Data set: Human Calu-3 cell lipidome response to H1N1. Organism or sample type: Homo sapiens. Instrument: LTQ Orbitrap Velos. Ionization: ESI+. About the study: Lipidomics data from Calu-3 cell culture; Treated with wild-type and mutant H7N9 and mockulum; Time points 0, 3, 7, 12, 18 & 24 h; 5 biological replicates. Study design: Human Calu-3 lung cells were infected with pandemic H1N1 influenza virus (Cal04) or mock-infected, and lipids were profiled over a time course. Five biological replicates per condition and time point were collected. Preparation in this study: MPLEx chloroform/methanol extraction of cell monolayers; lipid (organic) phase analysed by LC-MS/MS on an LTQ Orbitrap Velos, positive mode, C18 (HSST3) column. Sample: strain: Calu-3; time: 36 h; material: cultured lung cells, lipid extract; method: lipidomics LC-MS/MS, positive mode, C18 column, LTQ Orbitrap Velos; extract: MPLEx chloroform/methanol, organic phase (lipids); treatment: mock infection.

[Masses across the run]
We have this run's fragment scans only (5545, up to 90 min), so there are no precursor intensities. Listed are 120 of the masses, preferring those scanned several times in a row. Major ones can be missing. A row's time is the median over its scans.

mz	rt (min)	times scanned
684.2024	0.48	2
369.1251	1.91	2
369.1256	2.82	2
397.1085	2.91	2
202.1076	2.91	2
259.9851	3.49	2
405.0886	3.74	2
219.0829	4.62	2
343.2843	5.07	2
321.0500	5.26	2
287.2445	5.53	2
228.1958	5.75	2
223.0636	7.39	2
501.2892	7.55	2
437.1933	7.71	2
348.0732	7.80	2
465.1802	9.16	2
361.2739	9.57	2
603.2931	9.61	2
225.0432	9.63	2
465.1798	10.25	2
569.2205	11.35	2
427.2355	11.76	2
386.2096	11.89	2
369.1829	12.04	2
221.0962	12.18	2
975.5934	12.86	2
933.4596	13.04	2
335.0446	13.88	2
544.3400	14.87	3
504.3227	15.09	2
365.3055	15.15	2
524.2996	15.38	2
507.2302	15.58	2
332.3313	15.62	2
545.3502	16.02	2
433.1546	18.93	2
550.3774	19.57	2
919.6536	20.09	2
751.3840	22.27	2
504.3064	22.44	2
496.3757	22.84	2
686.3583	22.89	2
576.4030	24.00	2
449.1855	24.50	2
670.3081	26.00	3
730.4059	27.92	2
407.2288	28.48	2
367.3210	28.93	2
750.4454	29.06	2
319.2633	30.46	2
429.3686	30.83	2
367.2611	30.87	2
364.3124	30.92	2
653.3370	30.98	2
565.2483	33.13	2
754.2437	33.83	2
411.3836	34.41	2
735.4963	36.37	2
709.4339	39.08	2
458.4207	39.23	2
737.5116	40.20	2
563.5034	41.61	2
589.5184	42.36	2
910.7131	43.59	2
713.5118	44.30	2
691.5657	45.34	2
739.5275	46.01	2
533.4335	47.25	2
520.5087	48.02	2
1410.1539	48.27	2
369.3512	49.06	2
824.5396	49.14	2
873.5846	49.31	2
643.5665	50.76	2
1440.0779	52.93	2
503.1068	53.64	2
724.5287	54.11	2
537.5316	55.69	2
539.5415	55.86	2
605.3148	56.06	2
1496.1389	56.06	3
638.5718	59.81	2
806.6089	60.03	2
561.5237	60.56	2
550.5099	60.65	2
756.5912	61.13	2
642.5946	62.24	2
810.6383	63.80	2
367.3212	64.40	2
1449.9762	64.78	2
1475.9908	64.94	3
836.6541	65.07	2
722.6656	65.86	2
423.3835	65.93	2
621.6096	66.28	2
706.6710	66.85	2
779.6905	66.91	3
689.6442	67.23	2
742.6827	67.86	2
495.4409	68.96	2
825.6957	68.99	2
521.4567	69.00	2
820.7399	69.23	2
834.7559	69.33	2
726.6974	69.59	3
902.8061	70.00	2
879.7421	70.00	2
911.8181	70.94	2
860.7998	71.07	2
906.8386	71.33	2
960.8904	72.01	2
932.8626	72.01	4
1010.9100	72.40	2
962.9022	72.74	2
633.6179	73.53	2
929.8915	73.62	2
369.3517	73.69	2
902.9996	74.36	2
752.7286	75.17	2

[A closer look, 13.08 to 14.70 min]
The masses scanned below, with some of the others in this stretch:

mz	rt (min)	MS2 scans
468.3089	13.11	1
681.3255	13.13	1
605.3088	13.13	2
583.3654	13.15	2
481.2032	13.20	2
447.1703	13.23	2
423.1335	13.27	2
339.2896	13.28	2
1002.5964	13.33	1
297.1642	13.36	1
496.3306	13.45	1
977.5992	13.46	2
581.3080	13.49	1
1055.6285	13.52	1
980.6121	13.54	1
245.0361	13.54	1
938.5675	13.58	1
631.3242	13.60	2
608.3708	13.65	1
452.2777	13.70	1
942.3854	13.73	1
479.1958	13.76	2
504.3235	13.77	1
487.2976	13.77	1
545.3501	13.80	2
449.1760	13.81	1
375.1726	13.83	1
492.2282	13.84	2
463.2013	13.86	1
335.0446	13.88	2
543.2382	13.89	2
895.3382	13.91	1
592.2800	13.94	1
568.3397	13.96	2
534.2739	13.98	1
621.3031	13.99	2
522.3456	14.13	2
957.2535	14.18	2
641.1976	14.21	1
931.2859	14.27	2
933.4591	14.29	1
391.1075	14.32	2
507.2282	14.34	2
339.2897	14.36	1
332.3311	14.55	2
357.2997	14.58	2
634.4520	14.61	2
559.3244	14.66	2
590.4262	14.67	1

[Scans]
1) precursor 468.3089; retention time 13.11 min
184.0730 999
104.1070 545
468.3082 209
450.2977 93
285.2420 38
lysophosphatidylcholine; LPC 14:0; C22H46NO7P; [M+H]+.
Peak assignments: m/z 468.3082 C22H47NO7P+ (precursor); m/z 450.2977 C22H45NO6P+ (H2O lost); m/z 184.0730 C5H15NO4P+; m/z 104.1070 C5H14NO+

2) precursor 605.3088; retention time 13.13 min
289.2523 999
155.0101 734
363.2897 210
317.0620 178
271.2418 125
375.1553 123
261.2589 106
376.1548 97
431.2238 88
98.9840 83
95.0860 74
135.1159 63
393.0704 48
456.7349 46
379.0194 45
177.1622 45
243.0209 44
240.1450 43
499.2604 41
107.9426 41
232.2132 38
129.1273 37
Tentatively the lipid LPI 20:3 (C29H51O12P, [M+H-H2O]+).
Peak assignments: m/z 375.1553 C17H28O7P+; m/z 363.2897 C23H39O3+; m/z 317.0620 C9H18O10P+; m/z 289.2523 C20H33O+; m/z 271.2418 C20H31+; m/z 243.0209 C13H8O3P+; m/z 155.0101 C3H8O5P+; m/z 135.1159 C10H15+; m/z 98.9840 H4O4P+; m/z 95.0860 C7H11+

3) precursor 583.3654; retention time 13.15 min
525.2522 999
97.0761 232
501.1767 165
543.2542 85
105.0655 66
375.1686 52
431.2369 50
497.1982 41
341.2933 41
Fragments with one fitting formula: 105.0655 C3H9N2O2+, 97.0761 C5H9N2+.

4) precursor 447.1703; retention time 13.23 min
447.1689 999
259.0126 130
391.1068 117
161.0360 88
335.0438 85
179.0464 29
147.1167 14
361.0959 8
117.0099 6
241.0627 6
Neutral losses: C4H8 to 391.1068. Fragments with one fitting formula: 147.1167 C11H15+. Formula candidates: C20H33O7P2+ 0.31.

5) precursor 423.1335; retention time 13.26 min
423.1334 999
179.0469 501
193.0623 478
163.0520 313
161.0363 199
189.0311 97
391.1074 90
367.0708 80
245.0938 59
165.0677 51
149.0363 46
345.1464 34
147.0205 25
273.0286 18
Neutral losses: CH4O to 391.1074, C4H8 to 367.0708. Formula candidates: C17H29O8P2+ 0.68; C22H25NaO5P+ 0.11. If right, neutral C17H28O8P2, [M+H]+. Assuming C17H29O8P2+: assigned ions: 391.1074 C16H25O7P2+, 367.0708 C13H21O8P2+, 245.0938 C11H18O4P+, 193.0623 C7H14O4P+, 189.0311 C7H10O4P+, 179.0469 C6H12O4P+, 165.0677 C6H14O3P+, 163.0520 C6H12O3P+, 161.0363 C6H10O3P+, 149.0363 C5H10O3P+, 147.0205 C5H8O3P+.

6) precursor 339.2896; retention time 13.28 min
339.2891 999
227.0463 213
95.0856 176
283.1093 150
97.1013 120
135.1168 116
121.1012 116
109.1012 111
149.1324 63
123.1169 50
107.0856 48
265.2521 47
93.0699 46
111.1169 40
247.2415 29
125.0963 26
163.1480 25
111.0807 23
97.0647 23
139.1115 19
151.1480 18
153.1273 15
The ion is C21H39O3+.
Peak assignments: m/z 339.2891 C21H39O3+ (precursor); m/z 265.2521 C18H33O+ (C3H6O2 lost); m/z 247.2415 C18H31+ (C3H8O3 lost); m/z 163.1480 C12H19+; m/z 153.1273 C10H17O+; m/z 151.1480 C11H19+; m/z 149.1324 C11H17+; m/z 139.1115 C9H15O+; m/z 135.1168 C10H15+; m/z 125.0963 C8H13O+; m/z 123.1169 C9H15+; m/z 121.1012 C9H13+; m/z 111.1169 C8H15+; m/z 111.0807 C7H11O+; m/z 109.1012 C8H13+; m/z 107.0856 C8H11+; m/z 97.1013 C7H13+; m/z 97.0647 C6H9O+; m/z 95.0856 C7H11+; m/z 93.0699 C7H9+

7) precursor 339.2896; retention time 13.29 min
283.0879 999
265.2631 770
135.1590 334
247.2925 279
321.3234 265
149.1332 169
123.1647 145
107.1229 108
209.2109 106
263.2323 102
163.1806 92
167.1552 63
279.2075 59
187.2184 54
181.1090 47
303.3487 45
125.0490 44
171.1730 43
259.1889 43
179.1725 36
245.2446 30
The ion is C21H39O3+. A better scan would help confirm this. Some main peaks are unassigned, so the spectrum may be mixed.

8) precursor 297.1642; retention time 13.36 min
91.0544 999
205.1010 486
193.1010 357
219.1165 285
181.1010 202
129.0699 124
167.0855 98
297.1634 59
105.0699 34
The ion is C23H21+.
Peak assignments: m/z 297.1634 C23H21+ (precursor); m/z 219.1165 C17H15+ (C6H6 lost); m/z 205.1010 C16H13+ (C7H8 lost); m/z 193.1010 C15H13+; m/z 181.1010 C14H13+; m/z 167.0855 C13H11+; m/z 129.0699 C10H9+; m/z 91.0544 C7H7+

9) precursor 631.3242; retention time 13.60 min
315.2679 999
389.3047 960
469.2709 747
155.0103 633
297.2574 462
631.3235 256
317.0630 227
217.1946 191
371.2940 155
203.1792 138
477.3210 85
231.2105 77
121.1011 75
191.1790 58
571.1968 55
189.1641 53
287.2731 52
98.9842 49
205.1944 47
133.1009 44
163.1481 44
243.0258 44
Tentatively the lipid LPI 22:4 (C31H53O12P, [M+H-H2O]+).
Peak assignments: m/z 631.3235 C31H52O11P+ (precursor); m/z 477.3210 C28H45O6+; m/z 469.2709 C25H42O6P+; m/z 389.3047 C25H41O3+; m/z 371.2940 C25H39O2+; m/z 317.0630 C9H18O10P+; m/z 315.2679 C22H35O+; m/z 297.2574 C22H33+; m/z 287.2731 C21H35+; m/z 243.0258 C6H12O8P+; m/z 231.2105 C17H27+; m/z 217.1946 C16H25+; m/z 205.1944 C15H25+; m/z 203.1792 C15H23+; m/z 191.1790 C14H23+; m/z 189.1641 C14H21+; m/z 163.1481 C12H19+; m/z 155.0103 C3H8O5P+; m/z 133.1009 C10H13+; m/z 121.1011 C9H13+; m/z 98.9842 H4O4P+

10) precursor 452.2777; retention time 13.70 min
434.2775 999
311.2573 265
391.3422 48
Best ion formula, uncertain: C21H43NO7P+. Some main peaks are unassigned, so the spectrum may be mixed.

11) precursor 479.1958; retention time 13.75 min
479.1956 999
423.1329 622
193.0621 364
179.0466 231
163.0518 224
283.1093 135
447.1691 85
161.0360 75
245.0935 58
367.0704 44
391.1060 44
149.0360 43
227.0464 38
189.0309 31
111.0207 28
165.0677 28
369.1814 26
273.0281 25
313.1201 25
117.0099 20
Best ion formula, uncertain: C21H37O8P2+.
Peak assignments: m/z 479.1956 C21H37O8P2+ (precursor); m/z 447.1691 C20H33O7P2+ (CH4O lost); m/z 423.1329 C17H29O8P2+ (C4H8 lost); m/z 391.1060 C16H25O7P2+ (C5H12O lost); m/z 369.1814 C19H30O5P+; m/z 367.0704 C13H21O8P2+; m/z 283.1093 C14H20O4P+; m/z 273.0281 C7H15O7P2+; m/z 245.0935 C11H18O4P+; m/z 227.0464 C10H12O4P+; m/z 193.0621 C7H14O4P+; m/z 189.0309 C7H10O4P+; m/z 179.0466 C6H12O4P+; m/z 165.0677 C6H14O3P+; m/z 163.0518 C6H12O3P+; m/z 161.0360 C6H10O3P+; m/z 149.0360 C5H10O3P+; m/z 111.0207 C2H8O3P+

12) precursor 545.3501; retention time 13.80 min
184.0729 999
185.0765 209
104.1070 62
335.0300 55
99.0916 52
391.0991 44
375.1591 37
Best ion formula, uncertain: C31H50N2O4P+. This ion alone may not settle the call.
Peak assignments: m/z 184.0729 C5H15NO4P+; m/z 104.1070 C5H14NO+; m/z 99.0916 C5H11N2+

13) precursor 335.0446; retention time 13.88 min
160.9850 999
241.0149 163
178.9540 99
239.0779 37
Likely metal adduct ion. A better scan would help confirm this.

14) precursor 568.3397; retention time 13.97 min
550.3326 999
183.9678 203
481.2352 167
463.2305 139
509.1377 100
The ion is C30H51NO7P+. A better scan would help confirm this.

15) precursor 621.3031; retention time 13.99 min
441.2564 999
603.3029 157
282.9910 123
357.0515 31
The ion is C27H51NaO12P+. A better scan would help confirm this.

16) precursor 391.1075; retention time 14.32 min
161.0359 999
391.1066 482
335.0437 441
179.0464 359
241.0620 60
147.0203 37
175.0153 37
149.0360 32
Likely metal adduct ion.

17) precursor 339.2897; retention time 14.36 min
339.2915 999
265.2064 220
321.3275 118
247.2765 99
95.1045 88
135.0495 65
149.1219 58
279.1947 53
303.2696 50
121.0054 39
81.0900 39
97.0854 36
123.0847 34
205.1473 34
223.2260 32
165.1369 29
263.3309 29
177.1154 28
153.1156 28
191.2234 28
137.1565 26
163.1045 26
Neutral losses: 2 H2O to 303.2696.

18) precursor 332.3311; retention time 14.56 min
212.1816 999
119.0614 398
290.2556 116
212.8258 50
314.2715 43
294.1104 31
The ion is C23H42N+. A better scan would help confirm this.

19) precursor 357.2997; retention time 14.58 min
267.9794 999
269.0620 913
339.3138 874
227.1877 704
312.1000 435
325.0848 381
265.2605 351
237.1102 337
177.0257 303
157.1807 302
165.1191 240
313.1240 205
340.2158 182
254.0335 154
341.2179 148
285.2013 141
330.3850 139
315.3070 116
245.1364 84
The ion is C21H41O4+. A better scan would help confirm this.

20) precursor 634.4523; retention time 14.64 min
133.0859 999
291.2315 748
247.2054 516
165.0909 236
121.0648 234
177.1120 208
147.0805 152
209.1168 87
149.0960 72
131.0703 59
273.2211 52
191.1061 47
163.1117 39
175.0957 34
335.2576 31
Tentatively Nonoxynol-9, CCCCCCCCCc1ccc(OCCOCCOCCOCCOCCOCCOCCOCCOCCO)cc1 (C33H60O10, [M+NH4]+). Class: Phenol ethers.
Possible structures for C33H60O10 [M+NH4]+ (probability): 0.52 Nonoxynol-9, CCCCCCCCCc1ccc(OCCOCCOCCOCCOCCOCCOCCOCCOCCO)cc1; 0.07 CCC(C)CCC(CC)c1ccc(OCCOCCOCCOCCOCCOCCOCCOCCOCCO)cc1; 0.06 CCC(C)CC(C)(CC)c1ccc(OCCOCCOCCOCCOCCOCCOCCOCCOCCO)cc1; 0.05 CCCCCCC(C)(C)c1ccc(OCCOCCOCCOCCOCCOCCOCCOCCOCCO)cc1; 0.30 something else
Peak assignments: m/z 291.2315 C19H31O2+; m/z 273.2211 C19H29O+; m/z 247.2054 C17H27O+; m/z 209.1168 C12H17O3+; m/z 191.1061 C12H15O2+; m/z 177.1120 C8H17O4+; m/z 165.0909 C10H13O2+; m/z 149.0960 C10H13O+; m/z 147.0805 C10H11O+; m/z 133.0859 C6H13O3+; m/z 131.0703 C6H11O3+; m/z 121.0648 C8H9O+

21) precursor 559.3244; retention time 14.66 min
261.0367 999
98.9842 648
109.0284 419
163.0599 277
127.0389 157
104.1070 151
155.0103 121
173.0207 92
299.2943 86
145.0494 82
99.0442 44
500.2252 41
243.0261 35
Fragments with one fitting formula: 127.0389 C6H7O3+, 109.0284 C6H5O2+, 104.1070 C5H14NO+. Often a marker: 104.1070 (choline); isomers are possible.

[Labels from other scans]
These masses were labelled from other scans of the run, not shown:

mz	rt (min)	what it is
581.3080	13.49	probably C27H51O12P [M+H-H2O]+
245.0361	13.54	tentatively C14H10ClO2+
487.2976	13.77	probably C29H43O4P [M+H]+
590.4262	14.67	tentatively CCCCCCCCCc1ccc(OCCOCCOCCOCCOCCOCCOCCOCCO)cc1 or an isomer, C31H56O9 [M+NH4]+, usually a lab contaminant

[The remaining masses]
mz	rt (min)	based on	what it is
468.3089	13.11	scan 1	LPC 14:0, C22H46NO7P [M+H]+
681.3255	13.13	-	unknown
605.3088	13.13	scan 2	tentatively LPI 20:3, C29H51O12P [M+H-H2O]+
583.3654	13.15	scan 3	unknown
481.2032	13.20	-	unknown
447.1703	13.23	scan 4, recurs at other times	unknown (perhaps background, or a peak's tail)
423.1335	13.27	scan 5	unknown
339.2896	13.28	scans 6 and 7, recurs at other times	C21H39O3+ (perhaps background, or a peak's tail)
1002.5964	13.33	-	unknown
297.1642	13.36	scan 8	C23H21+
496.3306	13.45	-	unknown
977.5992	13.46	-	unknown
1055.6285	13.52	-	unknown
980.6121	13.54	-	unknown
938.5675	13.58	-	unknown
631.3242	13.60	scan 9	tentatively LPI 22:4, C31H53O12P [M+H-H2O]+
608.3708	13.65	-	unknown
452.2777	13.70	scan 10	tentatively C21H43NO7P+ (the spectrum may be mixed)
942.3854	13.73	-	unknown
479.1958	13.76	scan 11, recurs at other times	tentatively C21H37O8P2+ (perhaps background, or a peak's tail)
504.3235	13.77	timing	probably [M+NH4]+ of the molecule that gives 487.2976 (C29H43O4P)
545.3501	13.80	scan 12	tentatively C31H50N2O4P+
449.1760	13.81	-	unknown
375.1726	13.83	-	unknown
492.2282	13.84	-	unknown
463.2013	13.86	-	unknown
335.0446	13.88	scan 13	probably a metal adduct ion
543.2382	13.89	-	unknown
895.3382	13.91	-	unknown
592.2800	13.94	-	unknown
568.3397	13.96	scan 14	probably C30H51NO7P+
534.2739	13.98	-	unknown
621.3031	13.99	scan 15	probably C27H51NaO12P+
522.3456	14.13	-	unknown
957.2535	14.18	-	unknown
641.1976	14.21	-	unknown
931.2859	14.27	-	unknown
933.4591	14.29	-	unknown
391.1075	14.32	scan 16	probably a metal adduct ion
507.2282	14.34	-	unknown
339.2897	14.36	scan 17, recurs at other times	unknown (perhaps background, or a peak's tail)
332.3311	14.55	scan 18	probably C23H42N+
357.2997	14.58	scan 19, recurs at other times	probably C21H41O4+ (perhaps background, or a peak's tail)
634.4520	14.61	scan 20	tentatively Nonoxynol-9, C33H60O10 [M+NH4]+, usually a lab contaminant
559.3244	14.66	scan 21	unknown

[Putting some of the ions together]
- At 13.77 min, 2 masses probably come from one molecule, C29H43O4P: 487.2976 [M+H]+ and 504.3235 [M+NH4]+.